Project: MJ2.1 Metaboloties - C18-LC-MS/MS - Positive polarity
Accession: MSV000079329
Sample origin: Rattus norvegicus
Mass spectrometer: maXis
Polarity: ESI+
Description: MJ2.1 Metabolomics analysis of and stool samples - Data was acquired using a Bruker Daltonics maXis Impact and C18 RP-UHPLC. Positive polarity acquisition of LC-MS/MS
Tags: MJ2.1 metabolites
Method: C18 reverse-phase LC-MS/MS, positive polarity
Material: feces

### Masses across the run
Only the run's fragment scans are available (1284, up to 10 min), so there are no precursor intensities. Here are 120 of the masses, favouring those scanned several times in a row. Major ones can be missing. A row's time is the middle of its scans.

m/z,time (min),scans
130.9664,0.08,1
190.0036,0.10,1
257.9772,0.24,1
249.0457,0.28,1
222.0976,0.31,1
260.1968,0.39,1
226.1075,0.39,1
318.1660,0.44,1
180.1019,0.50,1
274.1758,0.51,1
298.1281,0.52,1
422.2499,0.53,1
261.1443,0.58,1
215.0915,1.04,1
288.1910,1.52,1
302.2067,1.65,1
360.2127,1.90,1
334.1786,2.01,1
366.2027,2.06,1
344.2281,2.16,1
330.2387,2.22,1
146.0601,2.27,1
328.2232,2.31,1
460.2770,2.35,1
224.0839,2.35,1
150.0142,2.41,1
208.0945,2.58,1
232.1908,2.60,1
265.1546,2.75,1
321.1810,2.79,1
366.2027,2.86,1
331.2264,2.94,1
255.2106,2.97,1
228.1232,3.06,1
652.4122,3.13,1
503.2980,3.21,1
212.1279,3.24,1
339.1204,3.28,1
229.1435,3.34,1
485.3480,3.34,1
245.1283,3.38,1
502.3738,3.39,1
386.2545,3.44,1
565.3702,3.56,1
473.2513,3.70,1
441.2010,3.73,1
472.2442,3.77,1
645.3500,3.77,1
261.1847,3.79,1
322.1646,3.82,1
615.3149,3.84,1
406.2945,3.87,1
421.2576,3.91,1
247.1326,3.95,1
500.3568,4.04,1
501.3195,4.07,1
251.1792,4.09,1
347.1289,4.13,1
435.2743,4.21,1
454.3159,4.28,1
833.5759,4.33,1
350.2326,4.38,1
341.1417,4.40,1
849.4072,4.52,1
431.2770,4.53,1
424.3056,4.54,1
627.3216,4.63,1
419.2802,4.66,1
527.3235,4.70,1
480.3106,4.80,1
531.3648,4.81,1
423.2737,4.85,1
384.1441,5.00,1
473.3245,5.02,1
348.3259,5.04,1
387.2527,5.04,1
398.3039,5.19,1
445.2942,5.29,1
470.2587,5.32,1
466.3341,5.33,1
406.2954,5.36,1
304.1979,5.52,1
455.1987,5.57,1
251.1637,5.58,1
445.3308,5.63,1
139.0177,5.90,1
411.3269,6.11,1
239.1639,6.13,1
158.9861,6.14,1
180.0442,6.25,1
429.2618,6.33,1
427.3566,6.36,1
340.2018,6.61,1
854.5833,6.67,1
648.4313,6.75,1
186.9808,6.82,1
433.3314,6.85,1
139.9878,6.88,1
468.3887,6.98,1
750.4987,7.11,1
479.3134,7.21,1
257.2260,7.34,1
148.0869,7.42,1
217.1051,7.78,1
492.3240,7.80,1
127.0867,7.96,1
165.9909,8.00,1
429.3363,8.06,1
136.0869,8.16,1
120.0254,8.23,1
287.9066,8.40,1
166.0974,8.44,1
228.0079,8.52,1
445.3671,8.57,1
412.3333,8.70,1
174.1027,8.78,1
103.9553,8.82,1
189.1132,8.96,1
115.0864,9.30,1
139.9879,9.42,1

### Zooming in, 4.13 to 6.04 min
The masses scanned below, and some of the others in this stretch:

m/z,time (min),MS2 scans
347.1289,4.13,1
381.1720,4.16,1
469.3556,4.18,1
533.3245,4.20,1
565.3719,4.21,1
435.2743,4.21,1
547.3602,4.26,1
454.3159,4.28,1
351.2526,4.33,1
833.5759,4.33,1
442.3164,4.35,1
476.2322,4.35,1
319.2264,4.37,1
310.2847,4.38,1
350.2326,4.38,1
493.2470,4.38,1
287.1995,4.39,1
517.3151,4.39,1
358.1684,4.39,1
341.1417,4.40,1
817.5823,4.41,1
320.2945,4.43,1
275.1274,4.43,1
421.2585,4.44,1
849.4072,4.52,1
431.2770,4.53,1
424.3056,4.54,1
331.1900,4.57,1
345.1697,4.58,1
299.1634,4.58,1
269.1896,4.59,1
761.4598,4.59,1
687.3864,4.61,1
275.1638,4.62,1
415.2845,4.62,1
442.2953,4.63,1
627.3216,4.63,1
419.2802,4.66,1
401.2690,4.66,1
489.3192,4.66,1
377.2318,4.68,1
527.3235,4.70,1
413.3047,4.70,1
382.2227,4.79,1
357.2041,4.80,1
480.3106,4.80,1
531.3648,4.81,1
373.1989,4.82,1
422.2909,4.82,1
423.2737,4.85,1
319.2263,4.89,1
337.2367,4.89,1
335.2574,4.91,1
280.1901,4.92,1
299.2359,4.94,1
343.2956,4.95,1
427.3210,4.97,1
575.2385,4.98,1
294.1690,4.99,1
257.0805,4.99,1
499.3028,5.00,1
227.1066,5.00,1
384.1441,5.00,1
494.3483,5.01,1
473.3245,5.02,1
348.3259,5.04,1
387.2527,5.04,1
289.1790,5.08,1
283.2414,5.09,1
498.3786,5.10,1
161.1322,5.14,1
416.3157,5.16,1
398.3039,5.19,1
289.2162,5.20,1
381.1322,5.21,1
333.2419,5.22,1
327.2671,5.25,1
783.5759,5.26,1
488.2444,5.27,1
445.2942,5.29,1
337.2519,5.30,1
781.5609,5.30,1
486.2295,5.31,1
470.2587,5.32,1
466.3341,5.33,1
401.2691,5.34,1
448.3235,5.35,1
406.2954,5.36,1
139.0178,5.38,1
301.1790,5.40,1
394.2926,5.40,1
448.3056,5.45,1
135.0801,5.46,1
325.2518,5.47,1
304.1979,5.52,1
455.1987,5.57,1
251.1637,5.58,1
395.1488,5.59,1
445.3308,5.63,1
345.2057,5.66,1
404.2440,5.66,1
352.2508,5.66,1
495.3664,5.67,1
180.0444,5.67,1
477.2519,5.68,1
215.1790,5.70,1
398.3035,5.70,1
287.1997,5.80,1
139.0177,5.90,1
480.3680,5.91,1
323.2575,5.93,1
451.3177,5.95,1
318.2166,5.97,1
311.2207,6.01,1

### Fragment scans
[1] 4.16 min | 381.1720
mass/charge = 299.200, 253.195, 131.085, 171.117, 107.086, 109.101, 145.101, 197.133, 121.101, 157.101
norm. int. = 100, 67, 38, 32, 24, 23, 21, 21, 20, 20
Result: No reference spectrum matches. Formula candidates: C20H29O5S+, score 0.60. Under C20H29O5S+: fragment formulas: 299.200 C20H27O2+, 253.195 C19H25+, 197.133 C15H17+, 171.117 C13H15+, 157.101 C12H13+, 145.101 C11H13+, 131.085 C10H11+, 121.101 C9H13+, 109.101 C8H13+, 107.086 C8H11+.

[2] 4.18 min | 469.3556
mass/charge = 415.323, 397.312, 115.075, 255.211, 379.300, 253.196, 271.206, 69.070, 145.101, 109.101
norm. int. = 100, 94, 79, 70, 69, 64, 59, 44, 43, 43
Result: Ion C27H49O6+, likely [M+H]+ of C27H48O6; structure open. Confidence 0.96. Class: Steroids and steroid derivatives.
Peak assignments: 69.070 C5H9+; 109.101 C8H13+; 115.075 C6H11O2+; 145.101 C11H13+; 253.196 C19H25+; 255.211 C19H27+; 379.300 C27H39O+; 397.312 C27H41O2+; 415.323 C27H43O3+ loss of 3 H2O

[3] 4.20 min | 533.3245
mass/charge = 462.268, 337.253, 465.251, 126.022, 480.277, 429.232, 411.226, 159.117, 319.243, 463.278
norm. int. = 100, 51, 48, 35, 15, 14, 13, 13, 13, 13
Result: Taurocholic acid, CC(CCC(=O)NCCS(=O)(=O)O)C1CCC2C3C(O)CC4CC(O)CCC4(C)C3CC(O)C12C or a close isomer (C26H45NO7S, [M+NH4]+). Confidence 0.91. Class: Steroids and steroid derivatives.
Peak assignments: 126.022 C2H8NO3S+; 159.117 C12H15+; 429.232 C22H37O6S+ loss of C4H12N2O; 462.268 C26H40NO4S+; 463.278 C26H41NO4S+•; 480.277 C26H42NO5S+ loss of 2 H2O + NH3

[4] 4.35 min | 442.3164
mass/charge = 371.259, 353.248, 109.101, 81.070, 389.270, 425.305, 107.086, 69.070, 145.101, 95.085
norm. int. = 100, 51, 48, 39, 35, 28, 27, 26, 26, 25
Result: Ion C24H44NO6+, likely [M+NH4]+ of C24H40O6; structure open. Confidence 0.73. Class: Steroids and steroid derivatives.
Peak assignments: 69.070 C5H9+; 81.070 C6H9+; 95.085 C7H11+; 107.086 C8H11+; 109.101 C8H13+; 145.101 C11H13+; 353.248 C24H33O2+; 371.259 C24H35O3+; 389.270 C24H37O4+ loss of 2 H2O + NH3
Structure candidates for C24H40O6 [M+NH4]+, most likely first: CC(CC(O)C(=O)O)C1CC(O)C2C3C(O)CC4CC(O)CCC4(C)C3CCC12C, p=8%; CC(CCC(=O)O)C1CCC2C3C(O)CC4CC(O)CCC4(CO)C3CC(O)C12C, p=3%; something else, p=89%

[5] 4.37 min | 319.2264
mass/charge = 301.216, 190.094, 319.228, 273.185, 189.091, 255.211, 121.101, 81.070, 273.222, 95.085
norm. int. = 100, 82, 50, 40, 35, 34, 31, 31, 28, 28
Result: Ion C20H31O3+, likely [M+H]+ of C20H30O3; structure open. Confidence 0.82.
Peak assignments: 81.070 C6H9+; 95.085 C7H11+; 121.101 C9H13+ loss of C11H18O3; 189.091 C12H13O2+ loss of C8H18O; 255.211 C19H27+ loss of CH2O2 + H2O; 273.185 C18H25O2+ loss of C2H6O; 273.222 C19H29O+ loss of CH2O2; 301.216 C20H29O2+ loss of H2O; 319.228 C20H31O3+ precursor
Structure candidates for C20H30O3 [M+H]+, most likely first: 7alpha-Hydroxykaur-16-en-19-oic acid, C=C1CC23CC1CCC2C1(C)CCCC(C)(C(=O)O)C1CC3O, p=7%; Isosteviol, CC12CCC3C(CCC4C(C)(C(=O)O)CCCC34C)(CC1=O)C2, p=4%; something else, p=89%

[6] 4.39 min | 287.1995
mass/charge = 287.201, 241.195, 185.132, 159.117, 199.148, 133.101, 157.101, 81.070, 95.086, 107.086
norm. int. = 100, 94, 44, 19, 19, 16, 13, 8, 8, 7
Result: Ion formula C19H27O2+; adduct and structure open. Confidence 1.00.
Peak assignments: 81.070 C6H9+; 95.086 C7H11+ loss of C12H16O2; 107.086 C8H11+ loss of C11H16O2; 133.101 C10H13+ loss of C9H14O2; 157.101 C12H13+ loss of C7H14O2; 159.117 C12H15+ loss of C7H12O2; 185.132 C14H17+ loss of C5H10O2; 199.148 C15H19+ loss of C4H8O2; 241.195 C18H25+ loss of CH2O2; 287.201 C19H27O2+ precursor

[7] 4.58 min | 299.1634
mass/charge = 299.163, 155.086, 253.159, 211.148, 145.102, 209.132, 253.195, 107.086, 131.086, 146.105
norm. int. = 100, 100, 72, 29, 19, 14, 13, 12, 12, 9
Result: Ion formula C19H23O3+; adduct and structure open. May be an in-source fragment. Confidence 1.00.
Peak assignments: 107.086 C8H11+ loss of C11H12O3; 131.086 C10H11+ loss of C9H12O3; 145.102 C11H13+ loss of C8H10O3; 155.086 C12H11+ loss of C7H12O3; 209.132 C16H17+ loss of C3H6O3; 211.148 C16H19+ loss of C3H4O3; 253.159 C18H21O+ loss of CH2O2; 299.163 C19H23O3+ precursor

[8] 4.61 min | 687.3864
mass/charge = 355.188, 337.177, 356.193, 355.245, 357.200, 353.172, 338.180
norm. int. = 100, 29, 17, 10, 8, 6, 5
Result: Ion formula C40H56NaO8+; adduct and structure open. Confidence 0.96.
Peak assignments: 337.177 C20H26NaO3+; 353.172 C20H26NaO4+; 355.188 C20H28NaO4+; 355.245 C18H36NaO5+

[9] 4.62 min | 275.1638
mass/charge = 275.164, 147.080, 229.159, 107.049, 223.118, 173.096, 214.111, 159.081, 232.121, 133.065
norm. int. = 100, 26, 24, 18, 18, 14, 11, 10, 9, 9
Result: Ion formula C17H23O3+; adduct and structure open. Confidence 0.95.
Peak assignments: 107.049 C7H7O+ loss of C10H16O2; 133.065 C9H9O+ loss of C8H14O2; 147.080 C10H11O+ loss of C7H12O2; 159.081 C11H11O+ loss of C6H12O2; 173.096 C12H13O+ loss of C5H10O2; 229.159 C16H21O+ loss of CH2O2; 275.164 C17H23O3+ precursor

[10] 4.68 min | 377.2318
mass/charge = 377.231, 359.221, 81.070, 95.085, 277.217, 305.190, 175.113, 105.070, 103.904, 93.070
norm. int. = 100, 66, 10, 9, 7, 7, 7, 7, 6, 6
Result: [M+H]+ of C22H32O5; a weak lead is 17-hydroxy-E4-neuroprostane, CCC=CCC(O)C=CC1C(O)CC(=O)C1CC=CCC=CCCC(=O)O or something close to it. Confidence 0.66. Class: Fatty Acyls.
Peak assignments: 81.070 C6H9+; 93.070 C7H9+; 95.085 C7H11+; 105.070 C8H9+; 175.113 C12H15O+; 277.217 C18H29O2+ loss of C4H4O3; 305.190 C22H25O+; 359.221 C22H31O4+ loss of H2O; 377.231 C22H33O5+ precursor
Structure candidates for C22H32O5 [M+H]+, most likely first: 17-hydroxy-E4-neuroprostane, CCC=CCC(O)C=CC1C(O)CC(=O)C1CC=CCC=CCCC(=O)O, p=23%; 13-epi-13-D4t-NeuroP, CCC1C(=O)CC(O)C1C=CC(O)CC=CCC=CCC=CCCC(=O)O, p=8%; 20-epi-20-E4t-NeuroP, CCC(O)C=CC1C(O)CC(=O)C1CC=CCC=CCC=CCCC(=O)O, p=7%; CCC=CCC1C(=O)CC(O)C1C=CC(O)CC=CCC=CCCC(=O)O, p=7%; CCC=CCC=CCC1C(=O)CC(O)C1C=CC(O)CC=CCCC(=O)O, p=5%; something else, p=50%

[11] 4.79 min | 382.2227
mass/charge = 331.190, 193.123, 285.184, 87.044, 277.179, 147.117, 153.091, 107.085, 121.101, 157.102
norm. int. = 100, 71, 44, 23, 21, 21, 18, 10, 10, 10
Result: Ion C20H32NO6+, likely [M+NH4]+ of C20H28O6; structure open. Confidence 0.79.
Peak assignments: 87.044 C4H7O2+; 107.085 C8H11+; 121.101 C9H13+; 147.117 C11H15+; 153.091 C9H13O2+; 157.102 C12H13+; 193.123 C12H17O2+ loss of C8H15NO4; 277.179 C17H25O3+ loss of C3H7NO3; 285.184 C19H25O2+

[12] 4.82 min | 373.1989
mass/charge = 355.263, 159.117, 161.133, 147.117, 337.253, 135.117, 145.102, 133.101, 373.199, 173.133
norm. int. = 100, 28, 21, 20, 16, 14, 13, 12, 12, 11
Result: Ion C20H30NaO5+, likely [M+Na]+ of C20H30O5; structure open. Confidence 0.75.
Peak assignments: 133.101 C10H13+; 135.117 C10H15+; 145.102 C11H13+; 147.117 C11H15+; 159.117 C12H15+; 161.133 C12H17+; 173.133 C13H17+; 373.199 C20H30NaO5+ precursor

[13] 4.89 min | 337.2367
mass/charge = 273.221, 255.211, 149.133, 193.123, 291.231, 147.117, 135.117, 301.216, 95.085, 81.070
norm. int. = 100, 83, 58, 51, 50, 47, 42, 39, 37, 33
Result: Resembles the [M+H]+ spectrum of 1-Naphthalenepentanoic acid, decahydro-5-(methoxycarbonyl)-beta,5,8a-trimethyl-2-methylene- (C=C1CCC2C(C)(C(=O)OC)CCCC2(C)C1CCC(C)CC(=O)O, m/z 351.2530); the precursor differs by -CH2. So [M+H]+ of C20H32O4. The scaffold is a hypothesis.
Peak assignments: 81.070 C6H9+; 95.085 C7H11+; 135.117 C10H15+; 147.117 C11H15+ loss of C9H18O4; 149.133 C11H17+ loss of C9H16O4; 193.123 C12H17O2+ loss of C8H16O2; 255.211 C19H27+; 273.221 C19H29O+ loss of CH2O2 + H2O; 291.231 C19H31O2+ loss of CH2O2; 301.216 C20H29O2+ loss of 2 H2O

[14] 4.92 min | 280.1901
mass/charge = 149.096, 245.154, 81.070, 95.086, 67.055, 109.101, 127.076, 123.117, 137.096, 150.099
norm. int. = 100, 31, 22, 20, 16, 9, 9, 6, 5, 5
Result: Ion formula C16H26NO3+; adduct and structure open. Confidence 1.00.
Peak assignments: 67.055 C5H7+; 81.070 C6H9+ loss of C10H17NO3; 95.086 C7H11+ loss of C9H15NO3; 109.101 C8H13+ loss of C8H13NO3; 123.117 C9H15+ loss of C7H11NO3; 127.076 C7H11O2+ loss of C9H15NO; 137.096 C9H13O+ loss of C7H13NO2; 149.096 C10H13O+ loss of C6H13NO2; 245.154 C16H21O2+ loss of H2O + NH3

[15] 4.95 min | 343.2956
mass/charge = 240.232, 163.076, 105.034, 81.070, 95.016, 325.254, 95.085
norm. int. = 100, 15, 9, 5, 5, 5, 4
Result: Tentative: Lauramidopropyl betaine (C19H38N2O3, [M+H]+), CCCCCCCCCCCC(=O)NCCC[N+](C)(C)CC(=O)[O-], or a close isomer. The spectrum does not place double bonds or branches. Compound class: Organic acids and derivatives / Carboxylic acids and derivatives.
Peak assignments: 81.070 C6H9+; 95.085 C7H11+; 240.232 C15H30NO+ loss of C4H9NO2

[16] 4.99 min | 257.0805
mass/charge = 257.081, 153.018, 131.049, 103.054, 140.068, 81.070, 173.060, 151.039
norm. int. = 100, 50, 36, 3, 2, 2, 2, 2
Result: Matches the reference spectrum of Pinocembrin. Formula C15H12O4, ion [M+H]+, structure C1(=O)CC(c2ccccc2)Oc2cc(O)cc(O)c21. Isomers are not excluded. (Flavonoids).
Peak assignments: 103.054 C8H7+ loss of C7H6O4; 131.049 C9H7O+ loss of C6H6O3; 151.039 C8H7O3+ loss of C7H6O; 153.018 C7H5O4+ loss of C8H8; 173.060 C11H9O2+ loss of C4H4O2; 257.081 C15H13O4+ precursor

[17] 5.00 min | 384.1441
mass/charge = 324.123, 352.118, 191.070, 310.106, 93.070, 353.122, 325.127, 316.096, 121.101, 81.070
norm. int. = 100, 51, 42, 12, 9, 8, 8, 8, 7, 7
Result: Ion C21H22NO6+, likely [M+H]+ of C21H21NO6; structure open. Confidence 0.84.
Peak assignments: 81.070 C6H9+; 93.070 C7H9+; 121.101 C9H13+; 191.070 C11H11O3+ loss of C10H11NO3; 310.106 C18H16NO4+ loss of C3H6O2; 316.096 C20H14NO3+; 324.123 C19H18NO4+ loss of C2H4O2; 352.118 C20H18NO5+ loss of CH4O

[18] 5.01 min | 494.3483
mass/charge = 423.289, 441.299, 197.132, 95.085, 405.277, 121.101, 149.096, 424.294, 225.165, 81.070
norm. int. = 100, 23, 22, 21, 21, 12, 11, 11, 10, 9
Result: Ion C28H48NO6+, likely [M+NH4]+ of C28H44O6; structure open. Confidence 0.92.
Peak assignments: 81.070 C6H9+; 95.085 C7H11+; 121.101 C9H13+; 149.096 C10H13O+; 197.132 C15H17+; 225.165 C17H21+; 405.277 C28H37O2+; 423.289 C28H39O3+; 441.299 C28H41O4+ loss of 2 H2O + NH3

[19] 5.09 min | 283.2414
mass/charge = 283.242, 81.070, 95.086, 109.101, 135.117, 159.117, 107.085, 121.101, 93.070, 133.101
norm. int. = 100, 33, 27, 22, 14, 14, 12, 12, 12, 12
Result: Best ion formula, uncertain: C21H31+. Confidence 0.78.
Peak assignments: 81.070 C6H9+; 93.070 C7H9+ loss of C14H22; 95.086 C7H11+ loss of C14H20; 107.085 C8H11+ loss of C13H20; 109.101 C8H13+ loss of C13H18; 121.101 C9H13+ loss of C12H18; 133.101 C10H13+ loss of C11H18; 135.117 C10H15+ loss of C11H16; 159.117 C12H15+ loss of C9H16; 283.242 C21H31+ precursor
Structure candidates, most likely first: CC=C1CCC2C3CC=C4C=CCCC4(C)C3CCC12C as [M+H]+, p=8%; C=CC1CCC2C3CCC4=C=CCCC4(C)C3CCC12C as [M+H]+, p=5%; 5alpha-Pregn-2-en-20-one, CC(=O)C1CCC2C3CCC4CC=CCC4(C)C3CCC12C as [M+H-H2O]+, p=5%; something else, p=82%

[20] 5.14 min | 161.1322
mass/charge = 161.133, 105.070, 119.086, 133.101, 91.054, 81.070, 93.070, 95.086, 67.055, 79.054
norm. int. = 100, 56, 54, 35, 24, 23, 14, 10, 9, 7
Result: Ion formula C12H17+; adduct and structure open. Confidence 0.99.
Peak assignments: 67.055 C5H7+ loss of C7H10; 79.054 C6H7+ loss of C6H10; 81.070 C6H9+ loss of C6H8; 91.054 C7H7+ loss of C5H10; 93.070 C7H9+ loss of C5H8; 95.086 C7H11+ loss of C5H6; 105.070 C8H9+ loss of C4H8; 119.086 C9H11+ loss of C3H6; 133.101 C10H13+ loss of C2H4; 161.133 C12H17+ precursor

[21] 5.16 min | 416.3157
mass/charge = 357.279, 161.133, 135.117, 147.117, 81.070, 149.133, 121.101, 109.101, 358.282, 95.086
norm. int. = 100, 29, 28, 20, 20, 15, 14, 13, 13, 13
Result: Ion formula C26H42NO3+; adduct and structure open. Confidence 0.96. Class: Steroids and steroid derivatives.
Peak assignments: 81.070 C6H9+; 95.086 C7H11+; 109.101 C8H13+; 121.101 C9H13+; 135.117 C10H15+; 147.117 C11H15+; 149.133 C11H17+; 161.133 C12H17+; 357.279 C24H37O2+ loss of C2H5NO

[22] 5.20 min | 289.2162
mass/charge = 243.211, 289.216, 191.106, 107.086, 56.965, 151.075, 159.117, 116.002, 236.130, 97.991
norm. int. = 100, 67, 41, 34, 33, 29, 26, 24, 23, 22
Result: Ion formula C19H29O2+; adduct and structure open. Confidence 1.00.
Peak assignments: 107.086 C8H11+ loss of C11H18O2; 151.075 C9H11O2+ loss of C10H18; 159.117 C12H15+ loss of C7H14O2; 191.106 C12H15O2+ loss of C7H14; 243.211 C18H27+ loss of CH2O2; 289.216 C19H29O2+ precursor

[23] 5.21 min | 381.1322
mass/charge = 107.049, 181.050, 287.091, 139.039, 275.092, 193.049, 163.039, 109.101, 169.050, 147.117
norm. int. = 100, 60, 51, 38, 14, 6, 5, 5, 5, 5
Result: Ion C22H21O6+, likely [M+H]+ of C22H20O6; structure open. Confidence 0.98. Class: Diarylheptanoids.
Peak assignments: 107.049 C7H7O+; 109.101 C8H13+; 139.039 C7H7O3+; 147.117 C11H15+; 163.039 C9H7O3+; 169.050 C8H9O4+; 181.050 C9H9O4+; 193.049 C10H9O4+ loss of C12H12O2; 275.092 C15H15O5+ loss of C7H6O; 287.091 C16H15O5+ loss of C6H6O
Structure candidates for C22H20O6 [M+H]+, most likely first: O=C(CCc1ccc(O)cc1)c1c(O)cc(O)c(Cc2ccccc2O)c1O (in silico), p=17%; CC(=O)c1c(O)c(Cc2ccccc2O)c(O)c(Cc2ccccc2O)c1O, p=4%; something else, p=79%

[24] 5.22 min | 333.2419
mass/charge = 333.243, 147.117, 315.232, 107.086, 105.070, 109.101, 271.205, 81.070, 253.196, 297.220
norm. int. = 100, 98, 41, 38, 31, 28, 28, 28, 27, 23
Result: Ion C21H33O3+, likely [M+H]+ of C21H32O3; structure open. Confidence 0.85. Class: Steroids and steroid derivatives.
Peak assignments: 81.070 C6H9+; 105.070 C8H9+; 107.086 C8H11+; 109.101 C8H13+; 147.117 C11H15+ loss of C10H18O3; 253.196 C19H25+; 271.205 C19H27O+ loss of C2H6O2; 297.220 C21H29O+ loss of 2 H2O; 315.232 C21H31O2+ loss of H2O; 333.243 C21H33O3+ precursor

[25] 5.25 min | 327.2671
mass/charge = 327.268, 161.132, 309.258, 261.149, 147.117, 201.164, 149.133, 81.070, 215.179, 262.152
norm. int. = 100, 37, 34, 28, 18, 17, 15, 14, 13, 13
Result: Ion formula C23H35O+; adduct and structure open. Confidence 1.00. Class: Steroids and steroid derivatives.
Peak assignments: 81.070 C6H9+; 147.117 C11H15+ loss of C12H20O; 149.133 C11H17+ loss of C12H18O; 161.132 C12H17+ loss of C11H18O; 201.164 C15H21+ loss of C8H14O; 215.179 C16H23+ loss of C7H12O; 309.258 C23H33+ loss of H2O; 327.268 C23H35O+ precursor
Structure candidates for C23H34O [M+H]+, most likely first: C=C1C=CCC23CCC4C(CCC5CC(O)CCC54C)C2CCC13, p=7%; C#CC(C)C1CCC2C3CC=C4CC(O)CCC4(C)C3CCC12C, p=6%; CC1CC(O)CC2CCC3=C4CCC5CCCCC5C4=CCC3C12, p=3%; something else, p=84%

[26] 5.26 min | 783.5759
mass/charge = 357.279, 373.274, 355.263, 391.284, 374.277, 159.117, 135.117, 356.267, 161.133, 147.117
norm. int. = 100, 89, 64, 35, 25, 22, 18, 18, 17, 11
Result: Best ion formula, uncertain: C48H79O8+. Another ion of the same compound would help confirm this. Confidence 0.75.
Peak assignments: 135.117 C10H15+; 147.117 C11H15+; 159.117 C12H15+; 161.133 C12H17+; 355.263 C24H35O2+; 357.279 C24H37O2+; 373.274 C24H37O3+; 391.284 C24H39O4+

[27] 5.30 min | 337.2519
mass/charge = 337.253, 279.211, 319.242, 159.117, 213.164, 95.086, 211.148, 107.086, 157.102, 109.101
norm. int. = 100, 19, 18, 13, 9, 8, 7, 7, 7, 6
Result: Ion formula C24H33O+; adduct and structure open. Confidence 0.99.
Peak assignments: 95.086 C7H11+; 107.086 C8H11+; 109.101 C8H13+; 157.102 C12H13+ loss of C12H20O; 159.117 C12H15+ loss of C12H18O; 211.148 C16H19+ loss of C8H14O; 213.164 C16H21+ loss of C8H12O; 279.211 C21H27+ loss of C3H6O; 319.242 C24H31+ loss of H2O; 337.253 C24H33O+ precursor

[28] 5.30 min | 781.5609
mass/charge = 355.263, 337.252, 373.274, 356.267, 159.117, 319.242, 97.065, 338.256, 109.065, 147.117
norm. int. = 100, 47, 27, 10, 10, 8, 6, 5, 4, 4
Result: Ion formula C48H77O8+; adduct and structure open. Confidence 1.00. Class: Steroids and steroid derivatives.
Peak assignments: 97.065 C6H9O+; 109.065 C7H9O+; 147.117 C11H15+; 159.117 C12H15+; 319.242 C24H31+; 337.252 C24H33O+; 355.263 C24H35O2+; 373.274 C24H37O3+

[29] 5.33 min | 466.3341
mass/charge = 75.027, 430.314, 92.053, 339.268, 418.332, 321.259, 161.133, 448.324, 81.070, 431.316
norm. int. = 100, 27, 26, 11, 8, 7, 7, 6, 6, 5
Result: Ion C27H48NO3S+, likely [M+H]+ of C27H47NO3S; structure open. Confidence 0.84. Class: Steroids and steroid derivatives.
Peak assignments: 75.027 C3H7S+; 81.070 C6H9+; 92.053 C3H10NS+; 161.133 C12H17+; 321.259 C24H33+; 339.268 C24H35O+; 418.332 C26H44NO3+ loss of CH4S; 430.314 C27H44NOS+ loss of 2 H2O; 448.324 C27H46NO2S+ loss of H2O
Structure candidates for C27H47NO3S [M+H]+, most likely first: CSCCNC(=O)CCC(C)C1CCC2C3CCC4CC(O)CCC4(C)C3CC(O)C12C, p=16%; CSCCNC(=O)CCC(C)C1CCC2C3C(O)CC4CC(O)CCC4(C)C3CCC12C, p=11%; CSCCNC(=O)CCC(C)C1CCC2C3CC(O)C4CC(O)CCC4(C)C3CCC12C (in silico), p=3%; something else, p=70%

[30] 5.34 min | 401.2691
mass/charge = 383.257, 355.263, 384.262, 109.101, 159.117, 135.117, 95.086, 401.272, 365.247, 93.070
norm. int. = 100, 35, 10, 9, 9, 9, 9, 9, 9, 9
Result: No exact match. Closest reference: a known compound, COC(=O)CCC(C)C1CCC2C3CC(=O)C4CC(O)CCC4(C)C3CCC12C ([M+H]+ 405.2999), shifted by -4.0313 (-H4). That gives C25H36O4 ([M+H]+). The formula is firmer than the structure.
Peak assignments: 93.070 C7H9+; 95.086 C7H11+; 109.101 C8H13+; 135.117 C10H15+; 159.117 C12H15+; 355.263 C24H35O2+ loss of CH2O2; 401.272 C25H37O4+ precursor

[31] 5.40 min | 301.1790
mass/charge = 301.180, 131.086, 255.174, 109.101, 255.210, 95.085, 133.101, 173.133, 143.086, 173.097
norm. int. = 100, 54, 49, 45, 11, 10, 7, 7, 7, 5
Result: Ion formula C19H25O3+; adduct and structure open. Confidence 1.00. Class: Prenol lipids.
Peak assignments: 95.085 C7H11+; 109.101 C8H13+ loss of C11H12O3; 131.086 C10H11+ loss of C9H14O3; 133.101 C10H13+ loss of C9H12O3; 143.086 C11H11+ loss of C8H14O3; 173.097 C12H13O+ loss of C7H12O2; 173.133 C13H17+ loss of C6H8O3; 255.174 C18H23O+ loss of CH2O2; 301.180 C19H25O3+ precursor

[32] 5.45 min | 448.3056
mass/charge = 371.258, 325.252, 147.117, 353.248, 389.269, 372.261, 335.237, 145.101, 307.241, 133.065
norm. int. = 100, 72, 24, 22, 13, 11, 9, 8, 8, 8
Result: Ion C26H42NO5+, likely [M+NH4]+ of C26H38O5; structure open. Confidence 0.87. Class: Steroids and steroid derivatives.
Peak assignments: 133.065 C9H9O+; 145.101 C11H13+; 147.117 C11H15+; 307.241 C23H31+; 325.252 C23H33O+ loss of C3H9NO4; 335.237 C24H31O+; 353.248 C24H33O2+; 371.258 C24H35O3+ loss of C2H7NO2; 389.269 C24H37O4+ loss of C2H5NO

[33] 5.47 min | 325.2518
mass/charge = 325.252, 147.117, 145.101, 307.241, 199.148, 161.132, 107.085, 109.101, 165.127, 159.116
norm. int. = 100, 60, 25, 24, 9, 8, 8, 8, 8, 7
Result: Ion formula C23H33O+; adduct and structure open. Confidence 0.99.
Peak assignments: 107.085 C8H11+; 109.101 C8H13+; 145.101 C11H13+ loss of C12H20O; 147.117 C11H15+ loss of C12H18O; 159.116 C12H15+ loss of C11H18O; 161.132 C12H17+ loss of C11H16O; 165.127 C11H17O+ loss of C12H16; 199.148 C15H19+ loss of C8H14O; 307.241 C23H31+ loss of H2O; 325.252 C23H33O+ precursor

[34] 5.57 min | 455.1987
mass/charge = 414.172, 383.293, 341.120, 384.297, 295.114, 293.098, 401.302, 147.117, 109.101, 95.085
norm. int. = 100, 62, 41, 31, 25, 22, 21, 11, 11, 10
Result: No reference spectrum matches. No formula scored well. Small ions: 147.117 C11H15+, 109.101 C8H13+, 95.085 C7H11+.

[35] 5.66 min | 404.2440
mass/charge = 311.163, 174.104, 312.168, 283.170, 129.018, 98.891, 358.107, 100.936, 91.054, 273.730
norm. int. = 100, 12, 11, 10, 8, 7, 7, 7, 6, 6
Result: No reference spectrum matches. Formula candidates: C23H34NO5+, score 0.25. Small ions: 91.054 C7H7+.

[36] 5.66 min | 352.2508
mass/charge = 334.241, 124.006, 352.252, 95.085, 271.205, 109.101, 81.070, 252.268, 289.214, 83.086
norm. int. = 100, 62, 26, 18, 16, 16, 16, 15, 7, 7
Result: Ion C17H38NO4S+, likely [M+H]+ of C17H37NO4S; structure open. Confidence 0.98. Class: Organic sulfonic acids and derivatives.
Peak assignments: 81.070 C6H9+; 83.086 C6H11+; 95.085 C7H11+; 109.101 C8H13+; 124.006 C2H6NO3S+; 252.268 C17H34N+; 334.241 C17H36NO3S+ loss of H2O; 352.252 C17H38NO4S+ precursor

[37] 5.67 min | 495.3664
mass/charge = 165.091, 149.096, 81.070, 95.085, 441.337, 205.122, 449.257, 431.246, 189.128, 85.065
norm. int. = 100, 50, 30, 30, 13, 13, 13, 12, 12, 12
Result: Ion C29H51O6+, likely [M+H]+ of C29H50O6; structure open. Confidence 0.94. Class: Prenol lipids.
Peak assignments: 81.070 C6H9+; 85.065 C5H9O+; 95.085 C7H11+; 149.096 C10H13O+; 165.091 C10H13O2+; 189.128 C13H17O+; 205.122 C13H17O2+; 441.337 C29H45O3+ loss of 3 H2O

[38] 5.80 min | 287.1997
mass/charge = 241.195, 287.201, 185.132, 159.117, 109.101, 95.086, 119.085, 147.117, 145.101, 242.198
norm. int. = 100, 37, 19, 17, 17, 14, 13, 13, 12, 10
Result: Ion formula C19H27O2+; adduct and structure open. Confidence 1.00.
Peak assignments: 95.086 C7H11+ loss of C12H16O2; 109.101 C8H13+ loss of C11H14O2; 119.085 C9H11+ loss of C10H16O2; 145.101 C11H13+ loss of C8H14O2; 147.117 C11H15+ loss of C8H12O2; 159.117 C12H15+ loss of C7H12O2; 185.132 C14H17+ loss of C5H10O2; 241.195 C18H25+ loss of CH2O2; 287.201 C19H27O2+ precursor

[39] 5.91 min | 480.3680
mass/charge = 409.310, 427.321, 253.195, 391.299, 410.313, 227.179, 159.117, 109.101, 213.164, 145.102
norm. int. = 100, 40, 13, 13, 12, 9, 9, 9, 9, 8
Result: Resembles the [M+NH4]+ spectrum of trihydroxycholestanoic acid (CC(CCCC(C)C1CCC2C3C(O)CC4CC(O)CCC4(C)C3CC(O)C12C)C(=O)O, m/z 468.3684); the precursor differs by +C. So [M+NH4]+ of C28H46O5. Treat the relationship as a lead only.
Peak assignments: 109.101 C8H13+; 145.102 C11H13+; 159.117 C12H15+; 213.164 C16H21+; 227.179 C17H23+; 253.195 C19H25+; 391.299 C28H39O+; 409.310 C28H41O2+; 427.321 C28H43O3+ loss of 2 H2O + NH3

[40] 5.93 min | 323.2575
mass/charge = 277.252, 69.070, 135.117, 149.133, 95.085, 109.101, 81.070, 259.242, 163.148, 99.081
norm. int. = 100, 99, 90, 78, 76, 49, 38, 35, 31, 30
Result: Ion C20H35O3+, likely [M+H]+ of C20H34O3; structure open. Confidence 0.87. Class: Prenol lipids.
Peak assignments: 69.070 C5H9+; 81.070 C6H9+; 95.085 C7H11+; 99.081 C6H11O+; 109.101 C8H13+; 135.117 C10H15+ loss of C10H20O3; 149.133 C11H17+ loss of C9H18O3; 163.148 C12H19+ loss of C8H16O3; 259.242 C19H31+ loss of CH2O2 + H2O; 277.252 C19H33O+ loss of CH2O2
Structure candidates for C20H34O3 [M+H]+, most likely first: Imbricatolic Acid, C=C1CCC2C(C)(C(=O)O)CCCC2(C)C1CCC(C)CCO, p=13%; something else, p=87%

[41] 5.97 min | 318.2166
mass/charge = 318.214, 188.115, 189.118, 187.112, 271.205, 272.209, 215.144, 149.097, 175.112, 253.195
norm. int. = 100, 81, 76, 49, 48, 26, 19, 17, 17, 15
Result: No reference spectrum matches. No formula scored well. Small ions: 149.097 C10H13O+.

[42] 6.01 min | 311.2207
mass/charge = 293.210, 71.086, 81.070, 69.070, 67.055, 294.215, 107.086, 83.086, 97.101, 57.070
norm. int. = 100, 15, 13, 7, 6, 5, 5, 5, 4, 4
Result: Ion formula C18H31O4+; adduct and structure open. Confidence 0.97.
Peak assignments: 57.070 C4H9+; 67.055 C5H7+; 69.070 C5H9+; 71.086 C5H11+; 81.070 C6H9+; 83.086 C6H11+; 97.101 C7H13+; 107.086 C8H11+; 293.210 C18H29O3+ loss of H2O

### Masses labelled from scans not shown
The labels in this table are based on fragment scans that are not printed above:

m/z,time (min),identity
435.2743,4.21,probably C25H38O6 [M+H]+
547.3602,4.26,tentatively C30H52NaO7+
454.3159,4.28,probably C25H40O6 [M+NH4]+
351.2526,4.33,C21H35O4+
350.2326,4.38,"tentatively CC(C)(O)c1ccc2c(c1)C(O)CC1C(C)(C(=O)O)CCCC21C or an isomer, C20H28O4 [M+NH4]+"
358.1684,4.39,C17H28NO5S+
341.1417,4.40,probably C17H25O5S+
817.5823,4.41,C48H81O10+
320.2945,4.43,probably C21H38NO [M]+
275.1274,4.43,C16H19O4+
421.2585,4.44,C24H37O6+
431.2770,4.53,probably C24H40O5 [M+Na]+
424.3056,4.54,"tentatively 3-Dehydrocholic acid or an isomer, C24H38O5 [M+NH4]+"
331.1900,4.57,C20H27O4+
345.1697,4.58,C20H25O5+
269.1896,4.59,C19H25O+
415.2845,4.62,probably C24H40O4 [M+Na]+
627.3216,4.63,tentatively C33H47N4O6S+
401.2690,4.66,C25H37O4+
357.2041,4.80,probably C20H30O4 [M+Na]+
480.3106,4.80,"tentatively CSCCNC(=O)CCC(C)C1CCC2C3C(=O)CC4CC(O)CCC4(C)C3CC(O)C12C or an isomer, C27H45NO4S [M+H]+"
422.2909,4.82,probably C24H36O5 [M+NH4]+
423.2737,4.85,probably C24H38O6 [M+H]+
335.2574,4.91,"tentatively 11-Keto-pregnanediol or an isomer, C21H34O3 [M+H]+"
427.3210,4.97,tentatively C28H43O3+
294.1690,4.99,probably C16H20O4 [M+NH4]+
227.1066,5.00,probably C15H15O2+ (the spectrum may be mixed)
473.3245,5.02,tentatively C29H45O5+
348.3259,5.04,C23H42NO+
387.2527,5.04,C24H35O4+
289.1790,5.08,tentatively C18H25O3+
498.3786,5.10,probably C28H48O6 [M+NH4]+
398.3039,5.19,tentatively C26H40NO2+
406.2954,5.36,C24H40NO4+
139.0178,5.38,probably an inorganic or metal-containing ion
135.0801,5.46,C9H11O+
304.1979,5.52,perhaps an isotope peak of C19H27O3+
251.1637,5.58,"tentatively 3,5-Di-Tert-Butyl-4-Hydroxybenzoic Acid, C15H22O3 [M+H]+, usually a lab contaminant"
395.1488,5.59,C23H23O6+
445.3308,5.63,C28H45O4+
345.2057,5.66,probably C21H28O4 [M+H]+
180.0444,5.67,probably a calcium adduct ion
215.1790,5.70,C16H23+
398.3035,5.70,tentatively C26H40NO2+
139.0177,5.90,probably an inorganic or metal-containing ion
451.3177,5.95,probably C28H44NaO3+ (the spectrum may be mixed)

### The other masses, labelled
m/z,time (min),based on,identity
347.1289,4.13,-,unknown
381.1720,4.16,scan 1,unknown
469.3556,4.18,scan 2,probably C27H48O6 [M+H]+
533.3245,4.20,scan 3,"Taurocholic acid or an isomer, C26H45NO7S [M+NH4]+"
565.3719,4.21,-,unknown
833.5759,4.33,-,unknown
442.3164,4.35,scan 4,probably C24H40O6 [M+NH4]+
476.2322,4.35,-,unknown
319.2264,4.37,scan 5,probably C20H30O3 [M+H]+
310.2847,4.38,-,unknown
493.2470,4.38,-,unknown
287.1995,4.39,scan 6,C19H27O2+
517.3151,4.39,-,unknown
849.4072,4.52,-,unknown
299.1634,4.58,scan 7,C19H23O3+
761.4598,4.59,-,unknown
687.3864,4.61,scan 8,C40H56NaO8+
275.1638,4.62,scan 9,C17H23O3+
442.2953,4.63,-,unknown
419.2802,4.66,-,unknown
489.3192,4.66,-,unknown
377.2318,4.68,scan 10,"tentatively 17-hydroxy-E4-neuroprostane or an isomer, C22H32O5 [M+H]+"
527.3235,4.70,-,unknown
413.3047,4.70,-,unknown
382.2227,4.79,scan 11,probably C20H28O6 [M+NH4]+
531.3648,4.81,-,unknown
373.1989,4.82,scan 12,probably C20H30O5 [M+Na]+
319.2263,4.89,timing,probably [M+H-H2O]+ of the molecule that gives 337.2367 (C20H32O4)
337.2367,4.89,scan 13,probably C20H32O4 [M+H]+
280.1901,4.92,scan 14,C16H26NO3+
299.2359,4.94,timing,probably [M+H-2H2O]+ of the molecule that gives 335.2574 (tentatively 11-Keto-pregnanediol or an isomer)
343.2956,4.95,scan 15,"tentatively Lauramidopropyl betaine or an isomer, C19H38N2O3 [M+H]+, usually a lab contaminant"
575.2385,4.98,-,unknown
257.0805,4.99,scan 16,"putatively Pinocembrin, C15H12O4 [M+H]+"
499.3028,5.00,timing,probably [M+Na]+ of the molecule that gives 494.3483 (C28H44O6)
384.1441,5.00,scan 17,probably C21H21NO6 [M+H]+
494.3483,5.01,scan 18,probably C28H44O6 [M+NH4]+
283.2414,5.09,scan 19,tentatively C21H31+
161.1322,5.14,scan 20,C12H17+
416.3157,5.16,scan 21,C26H42NO3+
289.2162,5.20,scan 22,C19H29O2+
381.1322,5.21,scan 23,probably C22H20O6 [M+H]+
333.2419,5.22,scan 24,probably C21H32O3 [M+H]+
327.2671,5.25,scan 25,C23H35O+
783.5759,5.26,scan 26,tentatively C48H79O8+
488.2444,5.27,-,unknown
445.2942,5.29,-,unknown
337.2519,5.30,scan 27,C24H33O+
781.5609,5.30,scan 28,C48H77O8+
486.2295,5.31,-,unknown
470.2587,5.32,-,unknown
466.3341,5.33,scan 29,probably C27H47NO3S [M+H]+
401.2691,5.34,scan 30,probably C25H36O4 [M+H]+
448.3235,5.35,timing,probably [M+H-H2O]+ of the molecule that gives 466.3341 (C27H47NO3S)
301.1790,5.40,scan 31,C19H25O3+
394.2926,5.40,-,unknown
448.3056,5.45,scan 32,probably C26H38O5 [M+NH4]+
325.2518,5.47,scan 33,C23H33O+
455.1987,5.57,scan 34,unknown
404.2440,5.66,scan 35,unknown
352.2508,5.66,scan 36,probably C17H37NO4S [M+H]+
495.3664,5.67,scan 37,probably C29H50O6 [M+H]+
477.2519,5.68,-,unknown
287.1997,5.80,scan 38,C19H27O2+
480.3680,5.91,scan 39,probably C28H46O5 [M+NH4]+
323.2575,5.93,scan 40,probably C20H34O3 [M+H]+
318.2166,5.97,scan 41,unknown
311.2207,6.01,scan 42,C18H31O4+

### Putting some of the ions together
- At 4.89 min, 2 masses probably come from one molecule, C20H32O4: 337.2367 [M+H]+ and 319.2263 [M+H-H2O]+.
- At 4.91 min, 2 masses probably come from one molecule, tentatively 11-Keto-pregnanediol or an isomer (C21H34O3): 335.2574 [M+H]+ and 299.2359 [M+H-2H2O]+.
- At 5.01 min, 2 masses probably come from one molecule, C28H44O6: 494.3483 [M+NH4]+ and 499.3028 [M+Na]+.
- At 5.33 min, 2 masses probably come from one molecule, C27H47NO3S: 466.3341 [M+H]+ and 448.3235 [M+H-H2O]+.